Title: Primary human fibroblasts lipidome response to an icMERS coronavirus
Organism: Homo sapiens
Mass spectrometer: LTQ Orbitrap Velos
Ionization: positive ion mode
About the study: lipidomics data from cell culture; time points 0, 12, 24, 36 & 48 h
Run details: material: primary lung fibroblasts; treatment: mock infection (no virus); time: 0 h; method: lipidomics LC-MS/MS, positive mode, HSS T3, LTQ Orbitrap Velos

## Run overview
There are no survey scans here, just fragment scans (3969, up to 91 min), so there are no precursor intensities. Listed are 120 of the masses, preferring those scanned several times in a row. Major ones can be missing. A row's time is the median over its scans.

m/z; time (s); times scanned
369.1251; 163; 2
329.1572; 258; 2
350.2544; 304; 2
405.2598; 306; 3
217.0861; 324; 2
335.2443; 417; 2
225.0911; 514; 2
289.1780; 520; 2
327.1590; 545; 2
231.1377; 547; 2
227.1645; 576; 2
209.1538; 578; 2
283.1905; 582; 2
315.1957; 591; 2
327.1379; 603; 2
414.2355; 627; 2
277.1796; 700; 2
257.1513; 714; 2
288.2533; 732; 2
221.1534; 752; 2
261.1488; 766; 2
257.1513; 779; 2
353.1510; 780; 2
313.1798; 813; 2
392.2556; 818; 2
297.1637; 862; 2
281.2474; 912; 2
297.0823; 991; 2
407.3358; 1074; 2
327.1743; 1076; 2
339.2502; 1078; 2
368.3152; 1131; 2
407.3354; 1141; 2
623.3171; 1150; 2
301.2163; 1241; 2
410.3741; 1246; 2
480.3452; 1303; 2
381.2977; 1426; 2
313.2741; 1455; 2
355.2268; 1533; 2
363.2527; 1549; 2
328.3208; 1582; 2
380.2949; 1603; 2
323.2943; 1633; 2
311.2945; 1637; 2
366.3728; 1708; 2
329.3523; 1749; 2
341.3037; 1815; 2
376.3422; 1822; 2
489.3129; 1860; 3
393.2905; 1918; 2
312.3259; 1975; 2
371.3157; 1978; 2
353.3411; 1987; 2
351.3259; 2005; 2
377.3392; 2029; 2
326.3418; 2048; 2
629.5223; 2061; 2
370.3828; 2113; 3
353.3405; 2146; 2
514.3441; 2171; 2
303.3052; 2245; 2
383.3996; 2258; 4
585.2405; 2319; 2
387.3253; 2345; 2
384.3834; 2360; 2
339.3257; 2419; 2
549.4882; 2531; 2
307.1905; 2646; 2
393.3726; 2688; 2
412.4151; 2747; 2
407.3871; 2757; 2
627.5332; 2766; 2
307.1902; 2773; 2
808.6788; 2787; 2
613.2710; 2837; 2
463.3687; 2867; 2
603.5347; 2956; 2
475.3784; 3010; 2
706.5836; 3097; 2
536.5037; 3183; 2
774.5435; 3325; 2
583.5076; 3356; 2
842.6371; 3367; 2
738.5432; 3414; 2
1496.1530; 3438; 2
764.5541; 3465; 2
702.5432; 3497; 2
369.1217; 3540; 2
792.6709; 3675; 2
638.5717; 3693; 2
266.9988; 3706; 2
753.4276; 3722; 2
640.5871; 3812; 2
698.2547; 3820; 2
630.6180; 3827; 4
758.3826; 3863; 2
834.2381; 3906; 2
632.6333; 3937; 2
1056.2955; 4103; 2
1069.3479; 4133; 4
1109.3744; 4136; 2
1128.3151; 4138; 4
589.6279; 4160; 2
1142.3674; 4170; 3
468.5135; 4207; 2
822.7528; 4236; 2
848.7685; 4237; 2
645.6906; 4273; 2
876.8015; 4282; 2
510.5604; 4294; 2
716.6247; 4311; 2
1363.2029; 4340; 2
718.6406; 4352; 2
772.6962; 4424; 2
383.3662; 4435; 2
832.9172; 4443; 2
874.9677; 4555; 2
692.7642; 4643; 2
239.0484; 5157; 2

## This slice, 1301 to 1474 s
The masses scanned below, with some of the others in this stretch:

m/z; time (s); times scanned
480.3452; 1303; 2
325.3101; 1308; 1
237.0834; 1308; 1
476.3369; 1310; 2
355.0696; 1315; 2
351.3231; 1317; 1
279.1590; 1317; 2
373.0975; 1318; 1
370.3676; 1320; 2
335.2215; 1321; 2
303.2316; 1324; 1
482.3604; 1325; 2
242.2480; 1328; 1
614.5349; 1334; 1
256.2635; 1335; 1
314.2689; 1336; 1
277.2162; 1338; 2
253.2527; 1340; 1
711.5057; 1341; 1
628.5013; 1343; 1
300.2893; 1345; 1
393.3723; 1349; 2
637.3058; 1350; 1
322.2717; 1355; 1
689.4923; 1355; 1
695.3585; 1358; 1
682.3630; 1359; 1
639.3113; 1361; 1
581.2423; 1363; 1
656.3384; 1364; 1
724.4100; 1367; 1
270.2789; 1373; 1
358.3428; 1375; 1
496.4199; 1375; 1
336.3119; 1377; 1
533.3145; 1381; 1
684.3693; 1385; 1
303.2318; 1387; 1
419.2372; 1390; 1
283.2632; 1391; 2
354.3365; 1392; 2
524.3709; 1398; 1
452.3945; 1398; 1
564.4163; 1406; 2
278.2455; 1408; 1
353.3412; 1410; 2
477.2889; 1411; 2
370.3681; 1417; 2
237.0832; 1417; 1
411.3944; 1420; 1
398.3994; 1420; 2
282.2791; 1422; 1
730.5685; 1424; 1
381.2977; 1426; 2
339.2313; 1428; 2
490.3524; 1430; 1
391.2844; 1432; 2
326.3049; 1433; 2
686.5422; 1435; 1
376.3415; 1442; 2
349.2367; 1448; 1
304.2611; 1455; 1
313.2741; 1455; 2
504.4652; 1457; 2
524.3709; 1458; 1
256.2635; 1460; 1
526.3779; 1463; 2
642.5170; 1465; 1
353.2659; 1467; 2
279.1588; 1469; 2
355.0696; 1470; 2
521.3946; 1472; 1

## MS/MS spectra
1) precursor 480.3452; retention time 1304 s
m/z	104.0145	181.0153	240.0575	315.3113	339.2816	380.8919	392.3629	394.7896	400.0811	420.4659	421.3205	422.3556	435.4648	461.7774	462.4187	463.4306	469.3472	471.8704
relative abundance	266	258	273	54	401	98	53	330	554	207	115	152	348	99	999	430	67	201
Composition C24H51NO6P+; not identified further. This scan alone may not settle the call.

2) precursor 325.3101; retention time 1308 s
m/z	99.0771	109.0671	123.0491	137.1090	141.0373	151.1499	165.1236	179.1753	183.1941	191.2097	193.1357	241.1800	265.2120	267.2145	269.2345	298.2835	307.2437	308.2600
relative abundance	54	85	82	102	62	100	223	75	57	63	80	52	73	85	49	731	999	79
Composition C21H41O2+; not identified further. This scan alone may not settle the call. Much of the strong signal is not assigned to this ion.

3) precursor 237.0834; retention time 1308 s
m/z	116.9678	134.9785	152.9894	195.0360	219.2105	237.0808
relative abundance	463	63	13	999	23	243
Reads as inorganic or metal-containing ion.

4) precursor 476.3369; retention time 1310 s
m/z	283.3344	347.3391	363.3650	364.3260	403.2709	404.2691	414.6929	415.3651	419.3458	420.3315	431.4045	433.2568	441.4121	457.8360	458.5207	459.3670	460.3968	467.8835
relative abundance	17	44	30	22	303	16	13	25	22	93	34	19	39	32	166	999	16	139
Tentative composition C28H46NO5+. This scan alone may not settle the call. Much of the strong signal is not assigned to this ion.

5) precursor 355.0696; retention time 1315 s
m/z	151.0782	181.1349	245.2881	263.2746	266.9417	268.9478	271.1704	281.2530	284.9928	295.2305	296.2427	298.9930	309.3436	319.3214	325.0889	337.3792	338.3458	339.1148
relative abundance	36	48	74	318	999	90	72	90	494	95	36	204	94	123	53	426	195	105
Reads as siloxane background ion. This scan alone may not settle the call.

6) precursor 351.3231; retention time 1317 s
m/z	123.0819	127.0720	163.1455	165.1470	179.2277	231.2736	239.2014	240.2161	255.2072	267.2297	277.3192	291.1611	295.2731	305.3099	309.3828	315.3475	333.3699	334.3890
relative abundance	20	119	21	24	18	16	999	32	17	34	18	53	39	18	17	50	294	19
Tentative composition C19H39N6+. This scan alone may not settle the call. Much of the strong signal is not assigned to this ion.

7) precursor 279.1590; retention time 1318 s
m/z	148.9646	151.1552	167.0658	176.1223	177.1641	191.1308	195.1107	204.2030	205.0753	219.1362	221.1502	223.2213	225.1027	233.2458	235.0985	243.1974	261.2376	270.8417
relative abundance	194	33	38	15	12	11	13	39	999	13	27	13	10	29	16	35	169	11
Composition C16H23O4+; not identified further. This scan alone may not settle the call. Much of the strong signal is not assigned to this ion.

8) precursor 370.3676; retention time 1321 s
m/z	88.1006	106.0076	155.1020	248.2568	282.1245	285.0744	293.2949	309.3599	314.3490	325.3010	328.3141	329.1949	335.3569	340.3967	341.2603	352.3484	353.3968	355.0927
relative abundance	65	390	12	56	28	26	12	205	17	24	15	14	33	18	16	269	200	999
Tentative composition C23H48NO2+. This scan alone may not settle the call. Much of the strong signal is not assigned to this ion.

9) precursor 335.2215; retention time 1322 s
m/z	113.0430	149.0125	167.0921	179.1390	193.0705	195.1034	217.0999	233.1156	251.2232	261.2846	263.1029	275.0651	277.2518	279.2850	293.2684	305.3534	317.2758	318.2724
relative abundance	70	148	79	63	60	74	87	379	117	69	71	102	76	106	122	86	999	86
Tentative composition C20H31O4+. Much of the strong signal is not assigned to this ion.

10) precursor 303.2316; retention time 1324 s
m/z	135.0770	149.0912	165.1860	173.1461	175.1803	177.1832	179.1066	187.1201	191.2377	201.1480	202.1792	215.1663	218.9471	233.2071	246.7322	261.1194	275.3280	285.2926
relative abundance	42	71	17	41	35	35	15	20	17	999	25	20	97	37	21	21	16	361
Composition C20H31O2+; not identified further. This scan alone may not settle the call. Much of the strong signal is not assigned to this ion.

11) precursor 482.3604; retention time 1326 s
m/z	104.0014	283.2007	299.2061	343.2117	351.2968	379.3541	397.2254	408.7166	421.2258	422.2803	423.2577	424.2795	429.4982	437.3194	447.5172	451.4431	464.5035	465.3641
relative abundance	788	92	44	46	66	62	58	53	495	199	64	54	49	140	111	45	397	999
Composition C24H53NO6P+; not identified further. This scan alone may not settle the call. Much of the strong signal is not assigned to this ion.

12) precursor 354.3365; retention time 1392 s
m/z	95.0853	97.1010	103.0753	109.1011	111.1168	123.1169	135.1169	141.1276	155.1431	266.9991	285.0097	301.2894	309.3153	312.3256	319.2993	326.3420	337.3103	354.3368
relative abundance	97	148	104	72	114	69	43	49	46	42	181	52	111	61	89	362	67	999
Composition C22H44NO2+; not identified further.
Peaks:
354.3368 = C22H44NO2+ (precursor)
337.3103 = C22H41O2+
326.3420 = C21H44NO+
319.2993 = C22H39O+
312.3256 = C20H42NO+
309.3153 = C21H41O+
301.2894 = C22H37+
155.1431 = C10H19O+
141.1276 = C9H17O+
135.1169 = C10H15+
123.1169 = C9H15+
111.1168 = C8H15+
109.1011 = C8H13+
103.0753 = C5H11O2+
97.1010 = C7H13+
95.0853 = C7H11+

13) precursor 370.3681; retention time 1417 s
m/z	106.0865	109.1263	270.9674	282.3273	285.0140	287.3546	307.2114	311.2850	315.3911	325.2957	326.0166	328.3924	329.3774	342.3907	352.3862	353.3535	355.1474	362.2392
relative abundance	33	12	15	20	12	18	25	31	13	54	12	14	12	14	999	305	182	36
Tentative composition C23H48NO2+. This scan alone may not settle the call. Much of the strong signal is not assigned to this ion.

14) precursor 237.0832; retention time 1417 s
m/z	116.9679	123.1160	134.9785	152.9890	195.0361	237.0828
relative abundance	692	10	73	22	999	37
Reads as inorganic or metal-containing ion.

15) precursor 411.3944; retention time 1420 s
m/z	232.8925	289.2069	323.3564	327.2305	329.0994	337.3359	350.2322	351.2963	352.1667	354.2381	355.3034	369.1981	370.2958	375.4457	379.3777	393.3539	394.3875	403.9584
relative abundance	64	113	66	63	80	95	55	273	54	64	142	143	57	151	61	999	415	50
Tentative composition C25H51N2O2+. This scan alone may not settle the call. Much of the strong signal is not assigned to this ion.

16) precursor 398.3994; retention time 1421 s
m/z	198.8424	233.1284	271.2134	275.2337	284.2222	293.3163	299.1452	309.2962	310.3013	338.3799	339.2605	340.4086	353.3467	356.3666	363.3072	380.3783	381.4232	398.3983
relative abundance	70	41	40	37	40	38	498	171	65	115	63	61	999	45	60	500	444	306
Tentative composition C25H52NO2+. This scan alone may not settle the call. Much of the strong signal is not assigned to this ion.

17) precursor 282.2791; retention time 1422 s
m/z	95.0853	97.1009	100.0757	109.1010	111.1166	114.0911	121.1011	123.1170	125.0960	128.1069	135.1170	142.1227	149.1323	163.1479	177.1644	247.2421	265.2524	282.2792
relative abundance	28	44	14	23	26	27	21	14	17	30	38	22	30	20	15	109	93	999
Tentatively the lipid FA 18:1 amide (C18H35NO, [M+H]+).
Peaks:
282.2792 = C18H36NO+ (precursor)
265.2524 = C18H33O+
247.2421 = C18H31+
149.1323 = C11H17+
142.1227 = C8H16NO+
135.1170 = C10H15+
128.1069 = C7H14NO+
125.0960 = C8H13O+
123.1170 = C9H15+
121.1011 = C9H13+
114.0911 = C6H12NO+
111.1166 = C8H15+
109.1010 = C8H13+
100.0757 = C5H10NO+
97.1009 = C7H13+
95.0853 = C7H11+

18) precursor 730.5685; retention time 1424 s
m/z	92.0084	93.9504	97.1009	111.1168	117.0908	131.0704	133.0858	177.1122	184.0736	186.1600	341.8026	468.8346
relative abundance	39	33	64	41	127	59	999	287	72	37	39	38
Tentatively CCCCCCCCCCCCCCCOCCOCCOCCOCCOCCOCCOCCOCCOCCOCCOCCO or a related isomer (C37H76O12, [M+NH4]+).
Peaks:
177.1122 = C8H17O4+
133.0858 = C6H13O3+
131.0704 = C6H11O3+
117.0908 = C6H13O2+
111.1168 = C8H15+
97.1009 = C7H13+

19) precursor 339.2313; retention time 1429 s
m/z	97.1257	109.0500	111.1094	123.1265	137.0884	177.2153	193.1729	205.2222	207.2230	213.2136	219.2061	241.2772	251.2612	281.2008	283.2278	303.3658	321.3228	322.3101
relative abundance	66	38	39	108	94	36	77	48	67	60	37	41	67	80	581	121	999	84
Composition C23H31O2+; not identified further. This scan alone may not settle the call. Much of the strong signal is not assigned to this ion.

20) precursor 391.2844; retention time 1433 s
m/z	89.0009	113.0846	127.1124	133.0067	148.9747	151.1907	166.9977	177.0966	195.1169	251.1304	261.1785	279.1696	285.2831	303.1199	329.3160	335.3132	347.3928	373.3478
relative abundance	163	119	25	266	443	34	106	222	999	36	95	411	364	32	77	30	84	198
Tentative composition C24H39O4+. Much of the strong signal is not assigned to this ion.

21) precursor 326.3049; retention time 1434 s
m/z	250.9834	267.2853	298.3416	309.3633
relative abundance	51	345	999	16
Composition C20H40NO2+; not identified further. Much of the strong signal is not assigned to this ion.

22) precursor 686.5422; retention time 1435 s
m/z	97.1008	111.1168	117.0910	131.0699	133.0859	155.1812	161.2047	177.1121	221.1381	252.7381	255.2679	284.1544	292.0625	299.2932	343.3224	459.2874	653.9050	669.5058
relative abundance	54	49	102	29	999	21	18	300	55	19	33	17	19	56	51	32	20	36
Tentatively CCCCCCCCCCCCCCCOCCOCCOCCOCCOCCOCCOCCOCCOCCOCCO or a related isomer (C35H72O11, [M+NH4]+).
Peaks:
299.2932 = C19H39O2+
221.1381 = C10H21O5+
177.1121 = C8H17O4+
133.0859 = C6H13O3+
117.0910 = C6H13O2+
111.1168 = C8H15+
97.1008 = C7H13+

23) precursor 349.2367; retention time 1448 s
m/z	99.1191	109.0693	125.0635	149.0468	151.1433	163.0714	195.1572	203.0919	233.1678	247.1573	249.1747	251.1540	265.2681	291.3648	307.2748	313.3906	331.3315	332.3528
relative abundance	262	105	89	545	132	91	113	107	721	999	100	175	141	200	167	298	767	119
Composition C21H33O4+; not identified further. This scan alone may not settle the call. Much of the strong signal is not assigned to this ion.

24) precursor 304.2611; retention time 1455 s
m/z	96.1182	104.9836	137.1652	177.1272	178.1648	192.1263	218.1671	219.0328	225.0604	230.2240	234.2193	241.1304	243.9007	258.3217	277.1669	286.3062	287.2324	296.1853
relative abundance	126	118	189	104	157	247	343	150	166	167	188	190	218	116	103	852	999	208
Composition C18H35NNaO+; not identified further. Another ion of the same compound would help confirm this. Much of the strong signal is not assigned to this ion.

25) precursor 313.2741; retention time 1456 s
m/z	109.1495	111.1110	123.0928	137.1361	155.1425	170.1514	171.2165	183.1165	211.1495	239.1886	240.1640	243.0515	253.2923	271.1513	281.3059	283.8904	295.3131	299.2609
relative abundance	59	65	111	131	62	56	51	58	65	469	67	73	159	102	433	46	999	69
Composition C19H37O3+; not identified further. This scan alone may not settle the call. Much of the strong signal is not assigned to this ion.

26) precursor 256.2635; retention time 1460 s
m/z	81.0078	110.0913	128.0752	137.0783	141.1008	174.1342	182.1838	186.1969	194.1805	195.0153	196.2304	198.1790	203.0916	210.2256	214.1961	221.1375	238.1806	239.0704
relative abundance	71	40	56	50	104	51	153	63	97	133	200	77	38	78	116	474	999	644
Tentative composition C16H34NO+. This scan alone may not settle the call.

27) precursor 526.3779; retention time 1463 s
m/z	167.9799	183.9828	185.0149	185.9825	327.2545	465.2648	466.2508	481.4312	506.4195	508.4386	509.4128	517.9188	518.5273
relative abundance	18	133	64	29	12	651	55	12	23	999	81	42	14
Tentative composition C26H55NO7P+. The selected precursor is its M+2 isotope peak.

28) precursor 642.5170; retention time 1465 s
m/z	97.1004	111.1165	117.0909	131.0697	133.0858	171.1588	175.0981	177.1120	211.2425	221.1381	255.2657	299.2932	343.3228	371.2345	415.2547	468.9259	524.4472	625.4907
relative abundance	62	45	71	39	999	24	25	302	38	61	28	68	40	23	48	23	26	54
C33H72NO10+; most likely C33H68O10 as [M+NH4]+. No structure assigned.
Peaks:
625.4907 = C33H69O10+
415.2547 = C18H39O10+
299.2932 = C19H39O2+
221.1381 = C10H21O5+
177.1120 = C8H17O4+
133.0858 = C6H13O3+
117.0909 = C6H13O2+
111.1165 = C8H15+
97.1004 = C7H13+

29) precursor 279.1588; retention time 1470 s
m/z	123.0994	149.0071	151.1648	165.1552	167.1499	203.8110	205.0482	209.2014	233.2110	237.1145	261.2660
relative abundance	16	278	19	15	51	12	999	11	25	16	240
Composition C16H23O4+; not identified further. This scan alone may not settle the call. Much of the strong signal is not assigned to this ion.

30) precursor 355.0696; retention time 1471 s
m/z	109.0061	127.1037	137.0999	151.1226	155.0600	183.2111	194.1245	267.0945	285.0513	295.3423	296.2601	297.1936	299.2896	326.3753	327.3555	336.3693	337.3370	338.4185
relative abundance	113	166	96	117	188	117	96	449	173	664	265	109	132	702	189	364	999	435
Reads as siloxane background ion. This scan alone may not settle the call.

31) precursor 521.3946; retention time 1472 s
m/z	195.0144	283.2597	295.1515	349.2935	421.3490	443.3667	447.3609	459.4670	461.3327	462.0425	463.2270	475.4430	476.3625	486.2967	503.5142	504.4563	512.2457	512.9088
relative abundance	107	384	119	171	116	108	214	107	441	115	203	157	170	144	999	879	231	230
Tentative composition C30H53N2O5+. This scan alone may not settle the call. Much of the strong signal is not assigned to this ion.

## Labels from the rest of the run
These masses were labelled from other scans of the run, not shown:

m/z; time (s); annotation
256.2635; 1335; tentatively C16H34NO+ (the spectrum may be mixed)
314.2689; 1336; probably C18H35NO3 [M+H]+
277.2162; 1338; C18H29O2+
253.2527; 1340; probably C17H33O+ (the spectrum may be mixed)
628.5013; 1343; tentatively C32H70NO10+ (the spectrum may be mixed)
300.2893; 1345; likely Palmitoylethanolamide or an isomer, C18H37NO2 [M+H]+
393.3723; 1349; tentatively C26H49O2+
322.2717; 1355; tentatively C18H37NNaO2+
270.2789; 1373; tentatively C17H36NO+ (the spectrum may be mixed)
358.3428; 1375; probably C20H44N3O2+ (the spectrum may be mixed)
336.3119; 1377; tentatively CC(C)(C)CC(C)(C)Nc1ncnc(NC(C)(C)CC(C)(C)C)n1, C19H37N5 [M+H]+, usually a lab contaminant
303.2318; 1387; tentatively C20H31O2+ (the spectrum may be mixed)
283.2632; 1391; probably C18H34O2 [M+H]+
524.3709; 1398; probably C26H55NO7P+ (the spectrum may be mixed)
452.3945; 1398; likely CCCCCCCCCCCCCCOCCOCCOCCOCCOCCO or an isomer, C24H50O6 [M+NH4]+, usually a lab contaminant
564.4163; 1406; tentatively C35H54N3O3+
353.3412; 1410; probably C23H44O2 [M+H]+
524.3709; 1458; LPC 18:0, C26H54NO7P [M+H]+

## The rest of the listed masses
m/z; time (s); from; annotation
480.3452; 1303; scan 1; probably C24H51NO6P+
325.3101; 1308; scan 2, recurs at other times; probably C21H41O2+ (the spectrum may be mixed) (perhaps background, or a peak's tail)
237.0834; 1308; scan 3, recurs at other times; probably an inorganic or metal-containing ion (perhaps background, or a peak's tail)
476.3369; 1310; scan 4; tentatively C28H46NO5+ (the spectrum may be mixed)
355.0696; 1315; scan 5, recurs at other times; probably a siloxane background ion (perhaps background, or a peak's tail)
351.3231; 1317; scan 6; tentatively C19H39N6+ (the spectrum may be mixed)
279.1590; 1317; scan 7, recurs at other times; probably C16H23O4+ (the spectrum may be mixed) (perhaps background, or a peak's tail)
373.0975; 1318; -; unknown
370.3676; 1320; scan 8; tentatively C23H48NO2+ (the spectrum may be mixed)
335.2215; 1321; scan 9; tentatively C20H31O4+ (the spectrum may be mixed)
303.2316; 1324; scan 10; probably C20H31O2+ (the spectrum may be mixed)
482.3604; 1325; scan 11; probably C24H53NO6P+ (the spectrum may be mixed)
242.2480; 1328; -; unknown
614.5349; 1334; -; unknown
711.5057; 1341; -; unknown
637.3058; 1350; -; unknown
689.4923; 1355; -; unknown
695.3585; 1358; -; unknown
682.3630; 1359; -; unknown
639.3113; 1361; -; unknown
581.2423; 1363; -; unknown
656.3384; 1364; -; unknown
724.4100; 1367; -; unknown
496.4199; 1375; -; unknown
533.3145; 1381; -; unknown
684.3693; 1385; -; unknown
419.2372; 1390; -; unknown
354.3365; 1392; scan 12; C22H44NO2+
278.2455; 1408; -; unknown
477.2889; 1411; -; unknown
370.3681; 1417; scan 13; tentatively C23H48NO2+ (the spectrum may be mixed)
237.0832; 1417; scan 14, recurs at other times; probably an inorganic or metal-containing ion (perhaps background, or a peak's tail)
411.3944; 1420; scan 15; tentatively C25H51N2O2+ (the spectrum may be mixed)
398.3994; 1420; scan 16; tentatively C25H52NO2+ (the spectrum may be mixed)
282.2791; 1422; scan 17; tentatively FA 18:1 amide, C18H35NO [M+H]+, usually a lab contaminant
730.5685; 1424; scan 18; tentatively CCCCCCCCCCCCCCCOCCOCCOCCOCCOCCOCCOCCOCCOCCOCCOCCO or an isomer, C37H76O12 [M+NH4]+, usually a lab contaminant
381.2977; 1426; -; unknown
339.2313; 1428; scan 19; probably C23H31O2+ (the spectrum may be mixed)
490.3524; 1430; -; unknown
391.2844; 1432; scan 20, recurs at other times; tentatively C24H39O4+ (the spectrum may be mixed) (perhaps background, or a peak's tail)
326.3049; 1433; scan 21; probably C20H40NO2+ (the spectrum may be mixed)
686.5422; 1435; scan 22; tentatively CCCCCCCCCCCCCCCOCCOCCOCCOCCOCCOCCOCCOCCOCCOCCO or an isomer, C35H72O11 [M+NH4]+, usually a lab contaminant
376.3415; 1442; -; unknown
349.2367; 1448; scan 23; probably C21H33O4+ (the spectrum may be mixed)
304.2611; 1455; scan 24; probably C18H35NNaO+ (the spectrum may be mixed)
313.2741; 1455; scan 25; probably C19H37O3+ (the spectrum may be mixed)
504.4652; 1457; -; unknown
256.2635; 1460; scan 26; tentatively C16H34NO+
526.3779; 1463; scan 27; perhaps an isotope peak of C26H55NO7P+
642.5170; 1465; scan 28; probably C33H68O10 [M+NH4]+
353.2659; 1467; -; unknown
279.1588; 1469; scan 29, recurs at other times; probably C16H23O4+ (the spectrum may be mixed) (perhaps background, or a peak's tail)
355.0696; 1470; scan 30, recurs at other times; probably a siloxane background ion (perhaps background, or a peak's tail)
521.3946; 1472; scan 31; tentatively C30H53N2O5+ (the spectrum may be mixed)